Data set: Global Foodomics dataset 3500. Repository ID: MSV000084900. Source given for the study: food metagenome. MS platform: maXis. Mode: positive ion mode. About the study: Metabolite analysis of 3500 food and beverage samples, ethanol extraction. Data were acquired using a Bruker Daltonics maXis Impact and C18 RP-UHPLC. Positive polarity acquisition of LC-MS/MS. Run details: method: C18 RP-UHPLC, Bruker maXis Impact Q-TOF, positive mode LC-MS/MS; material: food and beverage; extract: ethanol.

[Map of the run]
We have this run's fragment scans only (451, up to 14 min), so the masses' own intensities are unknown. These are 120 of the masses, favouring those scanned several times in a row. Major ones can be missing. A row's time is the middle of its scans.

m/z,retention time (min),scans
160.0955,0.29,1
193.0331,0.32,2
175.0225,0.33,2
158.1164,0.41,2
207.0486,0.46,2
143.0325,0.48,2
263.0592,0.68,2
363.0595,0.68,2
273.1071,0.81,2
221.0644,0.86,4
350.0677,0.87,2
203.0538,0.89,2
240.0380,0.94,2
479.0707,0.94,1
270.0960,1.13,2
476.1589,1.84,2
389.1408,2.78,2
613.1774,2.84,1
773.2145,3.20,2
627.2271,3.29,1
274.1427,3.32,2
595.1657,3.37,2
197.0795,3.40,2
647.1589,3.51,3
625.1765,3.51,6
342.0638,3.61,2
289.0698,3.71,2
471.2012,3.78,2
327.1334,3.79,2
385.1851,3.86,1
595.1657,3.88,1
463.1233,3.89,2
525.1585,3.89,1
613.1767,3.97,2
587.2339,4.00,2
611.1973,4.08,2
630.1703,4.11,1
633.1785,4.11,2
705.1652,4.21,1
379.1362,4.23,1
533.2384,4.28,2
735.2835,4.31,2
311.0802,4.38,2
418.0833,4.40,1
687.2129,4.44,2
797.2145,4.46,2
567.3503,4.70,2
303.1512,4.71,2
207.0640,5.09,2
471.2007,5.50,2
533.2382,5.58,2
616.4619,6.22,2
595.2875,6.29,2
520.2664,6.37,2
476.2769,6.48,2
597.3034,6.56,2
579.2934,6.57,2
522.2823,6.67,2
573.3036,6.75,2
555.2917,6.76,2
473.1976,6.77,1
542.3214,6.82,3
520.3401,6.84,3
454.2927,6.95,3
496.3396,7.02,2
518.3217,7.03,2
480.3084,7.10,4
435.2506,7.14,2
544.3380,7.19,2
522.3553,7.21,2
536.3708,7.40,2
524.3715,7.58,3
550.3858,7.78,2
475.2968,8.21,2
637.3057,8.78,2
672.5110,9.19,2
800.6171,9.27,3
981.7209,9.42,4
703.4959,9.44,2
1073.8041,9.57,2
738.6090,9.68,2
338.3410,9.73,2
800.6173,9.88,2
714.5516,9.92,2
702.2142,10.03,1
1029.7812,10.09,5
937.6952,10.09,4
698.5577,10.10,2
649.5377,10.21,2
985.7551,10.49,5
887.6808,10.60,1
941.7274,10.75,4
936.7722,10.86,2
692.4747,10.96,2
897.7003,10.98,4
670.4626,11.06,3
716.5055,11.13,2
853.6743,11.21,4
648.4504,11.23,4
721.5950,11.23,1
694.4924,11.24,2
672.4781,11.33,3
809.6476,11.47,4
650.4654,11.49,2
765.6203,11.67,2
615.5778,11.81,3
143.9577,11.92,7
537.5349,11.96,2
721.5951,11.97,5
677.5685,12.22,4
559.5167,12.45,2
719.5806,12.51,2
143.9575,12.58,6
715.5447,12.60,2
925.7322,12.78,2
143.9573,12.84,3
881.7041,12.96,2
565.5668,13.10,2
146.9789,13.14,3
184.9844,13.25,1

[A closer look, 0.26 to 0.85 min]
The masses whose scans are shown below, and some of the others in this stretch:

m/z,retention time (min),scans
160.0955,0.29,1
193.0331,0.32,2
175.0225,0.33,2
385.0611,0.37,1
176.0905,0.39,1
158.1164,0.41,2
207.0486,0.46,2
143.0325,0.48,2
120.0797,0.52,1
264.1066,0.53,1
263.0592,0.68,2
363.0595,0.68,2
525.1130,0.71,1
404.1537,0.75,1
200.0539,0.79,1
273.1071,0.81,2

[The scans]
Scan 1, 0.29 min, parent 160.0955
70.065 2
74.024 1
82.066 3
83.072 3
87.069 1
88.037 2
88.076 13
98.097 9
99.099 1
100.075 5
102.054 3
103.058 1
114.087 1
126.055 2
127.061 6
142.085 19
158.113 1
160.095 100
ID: Mass differences fit H2O to 142.085, C2H4O2 to 100.075. Fragments with one fitting formula: 102.054 C4H8NO2+, 98.097 C6H12N+, 88.076 C4H10NO+, 70.065 C4H8N+. No formula scored well. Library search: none.

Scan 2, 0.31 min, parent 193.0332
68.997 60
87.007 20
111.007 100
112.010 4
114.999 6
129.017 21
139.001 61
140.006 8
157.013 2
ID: Neutral formula C6H8O7 ([M+H]+); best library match Citric acid, SMILES O=C(O)CC(O)(CC(=O)O)C(=O)O. Compound class: Carboxylic acids and derivatives.
Assigned peaks:
  m/z 68.997 C3HO2+ (C3H8O5 lost)
  m/z 87.007 C3H3O3+ (C3H6O4 lost)
  m/z 111.007 C5H3O3+
  m/z 129.017 C5H5O4+ (CH2O2 + H2O lost)

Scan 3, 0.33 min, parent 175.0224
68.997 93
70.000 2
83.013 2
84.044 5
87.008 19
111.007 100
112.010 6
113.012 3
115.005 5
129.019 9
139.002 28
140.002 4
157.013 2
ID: Elutes with scan 2, and the two masses fit one molecule, C6H8O7, as [M+H]+ there and [M+H-H2O]+ here. So this ion is probably C6H7O6+.
Assigned peaks:
  m/z 68.997 C3HO2+ (C3H6O4 lost)
  m/z 87.008 C3H3O3+ (C3H4O3 lost)
  m/z 111.007 C5H3O3+ (CH2O2 + H2O lost)
  m/z 157.013 C6H5O5+ (H2O lost)

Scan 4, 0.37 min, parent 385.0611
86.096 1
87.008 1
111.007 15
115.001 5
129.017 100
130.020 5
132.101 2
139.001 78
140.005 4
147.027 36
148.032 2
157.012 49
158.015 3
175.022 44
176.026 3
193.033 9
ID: Ion formula C12H17O14+; adduct and structure open. Confidence 1.00. Class: Carboxylic acids and derivatives.
Assigned peaks:
  m/z 111.007 C5H3O3+
  m/z 115.001 C4H3O4+
  m/z 129.017 C5H5O4+
  m/z 147.027 C5H7O5+
  m/z 157.012 C6H5O5+
  m/z 175.022 C6H7O6+
  m/z 193.033 C6H9O7+ (C6H8O7 lost)

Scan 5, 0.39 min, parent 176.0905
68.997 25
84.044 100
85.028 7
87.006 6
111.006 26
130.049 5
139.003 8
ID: [M+H]+ of C7H13NO4; best candidate, uncertain: Poly(gamma-ethyl L-glutamate), CCOC(=O)CCC(N)C(=O)O. Confidence 0.68. Class: Carboxylic acids and derivatives.
Structure candidates for C7H13NO4 [M+H]+, most likely first:
  Poly(gamma-ethyl L-glutamate), CCOC(=O)CCC(N)C(=O)O 68%
  4-amino-5-ethoxy-5-oxopentanoic acid, CCOC(=O)C(N)CCC(=O)O 5%
  none of these 27%
Assigned peaks:
  m/z 68.997 C3HO2+
  m/z 84.044 C4H6NO+ (C3H8O3 lost)
  m/z 85.028 C4H5O2+ (C3H9NO2 lost)
  m/z 87.006 C3H3O3+ (C4H11NO lost)
  m/z 130.049 C5H8NO3+ (C2H6O lost)

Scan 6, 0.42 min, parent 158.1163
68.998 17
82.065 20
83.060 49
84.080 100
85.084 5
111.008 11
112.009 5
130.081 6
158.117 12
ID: Fragments with one fitting formula: 84.080 C5H10N+, 83.060 C4H7N2+, 82.065 C5H8N+. No formula scored well. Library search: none.

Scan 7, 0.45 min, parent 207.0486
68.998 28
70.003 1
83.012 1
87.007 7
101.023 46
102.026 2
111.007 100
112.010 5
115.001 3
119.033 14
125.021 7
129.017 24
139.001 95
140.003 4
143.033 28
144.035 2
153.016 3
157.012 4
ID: Ion C7H11O7+, likely [M+H]+ of C7H10O7; structure open. Confidence 1.00. Class: Carboxylic acids and derivatives.
Structure candidates for C7H10O7 [M+H]+, most likely first:
  2-hydroxy-2-(2-methoxy-2-oxoethyl)butanedioic acid, COC(=O)CC(O)(CC(=O)O)C(=O)O 37%
  3-Hydroxy-3-(methoxycarbonyl)pentanedioic acid, COC(=O)C(O)(CC(=O)O)CC(=O)O 6%
  none of these 57%
Assigned peaks:
  m/z 87.007 C3H3O3+ (C4H8O4 lost)
  m/z 101.023 C4H5O3+ (C3H6O4 lost)
  m/z 111.007 C5H3O3+
  m/z 119.033 C4H7O4+ (C3H4O3 lost)
  m/z 129.017 C5H5O4+ (C2H6O3 lost)
  m/z 143.033 C6H7O4+ (CH2O2 + H2O lost)
  m/z 157.012 C6H5O5+

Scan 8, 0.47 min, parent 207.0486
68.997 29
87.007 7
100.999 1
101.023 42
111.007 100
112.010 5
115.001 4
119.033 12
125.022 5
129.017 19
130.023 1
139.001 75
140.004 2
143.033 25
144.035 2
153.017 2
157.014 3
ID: Ion C7H11O7+, likely [M+H]+ of C7H10O7; structure open. Confidence 1.00. Class: Carboxylic acids and derivatives.
Structure candidates for C7H10O7 [M+H]+, most likely first:
  2-hydroxy-2-(2-methoxy-2-oxoethyl)butanedioic acid, COC(=O)CC(O)(CC(=O)O)C(=O)O 37%
  3-Hydroxy-3-(methoxycarbonyl)pentanedioic acid, COC(=O)C(O)(CC(=O)O)CC(=O)O 6%
  none of these 57%
Assigned peaks:
  m/z 68.997 C3HO2+ (C4H10O5 lost)
  m/z 87.007 C3H3O3+ (C4H8O4 lost)
  m/z 101.023 C4H5O3+ (C3H6O4 lost)
  m/z 111.007 C5H3O3+
  m/z 119.033 C4H7O4+ (C3H4O3 lost)
  m/z 125.022 C6H5O3+
  m/z 129.017 C5H5O4+ (C2H6O3 lost)
  m/z 143.033 C6H7O4+ (CH2O2 + H2O lost)

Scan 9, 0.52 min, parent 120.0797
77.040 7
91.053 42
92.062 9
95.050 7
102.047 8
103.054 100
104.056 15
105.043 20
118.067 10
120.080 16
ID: Mass differences fit NH3 to 103.054. Fragments with one fitting formula: 103.054 C8H7+, 91.053 C7H7+. No formula scored well. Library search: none.

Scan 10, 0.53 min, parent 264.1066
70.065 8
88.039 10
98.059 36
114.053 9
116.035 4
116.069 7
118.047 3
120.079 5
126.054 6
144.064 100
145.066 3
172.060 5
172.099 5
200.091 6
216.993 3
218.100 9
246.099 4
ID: Best ion formula, uncertain: C10H18NO7+. Confidence 0.56.
Assigned peaks:
  m/z 70.065 C4H8N+ (C6H10O7 lost)
  m/z 88.039 C3H6NO2+ (C7H12O5 lost)
  m/z 98.059 C5H8NO+ (C5H10O6 lost)
  m/z 114.053 C5H8NO2+ (C5H10O5 lost)
  m/z 116.069 C5H10NO2+ (C5H8O5 lost)
  m/z 120.079 C8H10N+
  m/z 126.054 C6H8NO2+ (C4H10O5 lost)
  m/z 144.064 C6H10NO3+ (C4H8O4 lost)
  m/z 172.060 C7H10NO4+ (C3H8O3 lost)
  m/z 200.091 C9H14NO4+ (CH2O2 + H2O lost)
  m/z 218.100 C9H16NO5+ (CH2O2 lost)

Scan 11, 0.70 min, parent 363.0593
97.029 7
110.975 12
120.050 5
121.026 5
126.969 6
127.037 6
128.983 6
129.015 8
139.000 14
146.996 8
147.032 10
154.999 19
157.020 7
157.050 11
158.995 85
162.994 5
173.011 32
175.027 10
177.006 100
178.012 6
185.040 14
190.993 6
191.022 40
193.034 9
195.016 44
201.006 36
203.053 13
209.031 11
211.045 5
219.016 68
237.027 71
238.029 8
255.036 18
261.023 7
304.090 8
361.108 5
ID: Likely metal adduct ion. A better scan would help confirm this. Confidence 0.73.

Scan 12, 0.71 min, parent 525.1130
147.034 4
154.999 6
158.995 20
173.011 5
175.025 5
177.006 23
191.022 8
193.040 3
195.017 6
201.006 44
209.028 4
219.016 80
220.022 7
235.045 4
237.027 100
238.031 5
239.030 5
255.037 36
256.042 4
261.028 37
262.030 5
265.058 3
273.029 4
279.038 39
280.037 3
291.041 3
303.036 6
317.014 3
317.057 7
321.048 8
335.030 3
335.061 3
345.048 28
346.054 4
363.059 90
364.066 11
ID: Mass differences fit C6H10O5 to 363.059, C6H12O6 to 345.048, C12H20O10 to 201.006. No formula scored well. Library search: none.

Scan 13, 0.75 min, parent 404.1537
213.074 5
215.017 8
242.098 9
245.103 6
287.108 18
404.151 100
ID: Ion C15H27NNaO10+, likely [M+Na]+ of C15H27NO10; structure open. A better scan would help confirm this. Confidence 0.85.
Structure candidates for C15H27NO10 [M+Na]+, most likely first:
  CC(C)(COC1OC(CO)C(O)C(O)C1O)C(O)C(=O)NCCC(=O)O 15%
  none of these 85%
Assigned peaks:
  m/z 213.074 C10H13O5+
  m/z 215.017 C8H7O7+
  m/z 242.098 C9H17NNaO5+ (C6H10O5 lost)
  m/z 245.103 C14H15NO3+•
  m/z 287.108 C11H20NaO7+ (C4H7NO3 lost)
  m/z 404.151 C15H27NNaO10+ precursor

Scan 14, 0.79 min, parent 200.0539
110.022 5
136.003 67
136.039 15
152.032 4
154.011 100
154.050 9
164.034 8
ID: Mass differences fit C2H6O to 154.011. Fragments with one fitting formula: 110.022 C5H4NO2+. No formula scored well. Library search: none.

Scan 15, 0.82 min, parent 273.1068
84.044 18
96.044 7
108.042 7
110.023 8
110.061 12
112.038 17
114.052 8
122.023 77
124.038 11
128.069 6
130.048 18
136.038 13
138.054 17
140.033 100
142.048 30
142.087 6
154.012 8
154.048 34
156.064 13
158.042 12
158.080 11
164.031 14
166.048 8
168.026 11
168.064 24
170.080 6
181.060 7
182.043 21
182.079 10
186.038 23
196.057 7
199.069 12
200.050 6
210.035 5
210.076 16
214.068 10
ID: Mass differences fit C3H9NO2 to 182.043. Fragments with one fitting formula: 170.080 C8H12NO3+, 154.012 C6H4NO4+, 140.033 C6H6NO3+, 130.048 C5H8NO3+, 112.038 C5H6NO2+, 110.023 C5H4NO2+, 96.044 C5H6NO+, 84.044 C4H6NO+. Ranked ion formulas (unconfirmed): C11H17N2O6+, score 0.08. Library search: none.

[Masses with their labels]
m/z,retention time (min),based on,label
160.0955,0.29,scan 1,unknown
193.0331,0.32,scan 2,"putatively Citric acid, C6H8O7 [M+H]+"
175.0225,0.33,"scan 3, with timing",probably [M+H-H2O]+ of the molecule that gives 193.0331 (putatively Citric acid)
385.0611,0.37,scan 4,C12H17O14+
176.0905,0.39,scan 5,"tentatively Poly(gamma-ethyl L-glutamate), C7H13NO4 [M+H]+"
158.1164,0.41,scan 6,unknown
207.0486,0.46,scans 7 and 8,probably C7H10O7 [M+H]+
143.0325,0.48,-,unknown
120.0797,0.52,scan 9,unknown
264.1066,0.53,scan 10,tentatively C10H18NO7+
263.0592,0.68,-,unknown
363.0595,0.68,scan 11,probably a metal adduct ion
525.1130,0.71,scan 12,unknown
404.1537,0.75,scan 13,probably C15H27NO10 [M+Na]+
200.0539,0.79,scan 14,unknown
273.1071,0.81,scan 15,unknown

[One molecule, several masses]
- At 0.32 min, 2 masses probably come from one molecule, putatively Citric acid (C6H8O7): 193.0331 [M+H]+ and 175.0225 [M+H-H2O]+.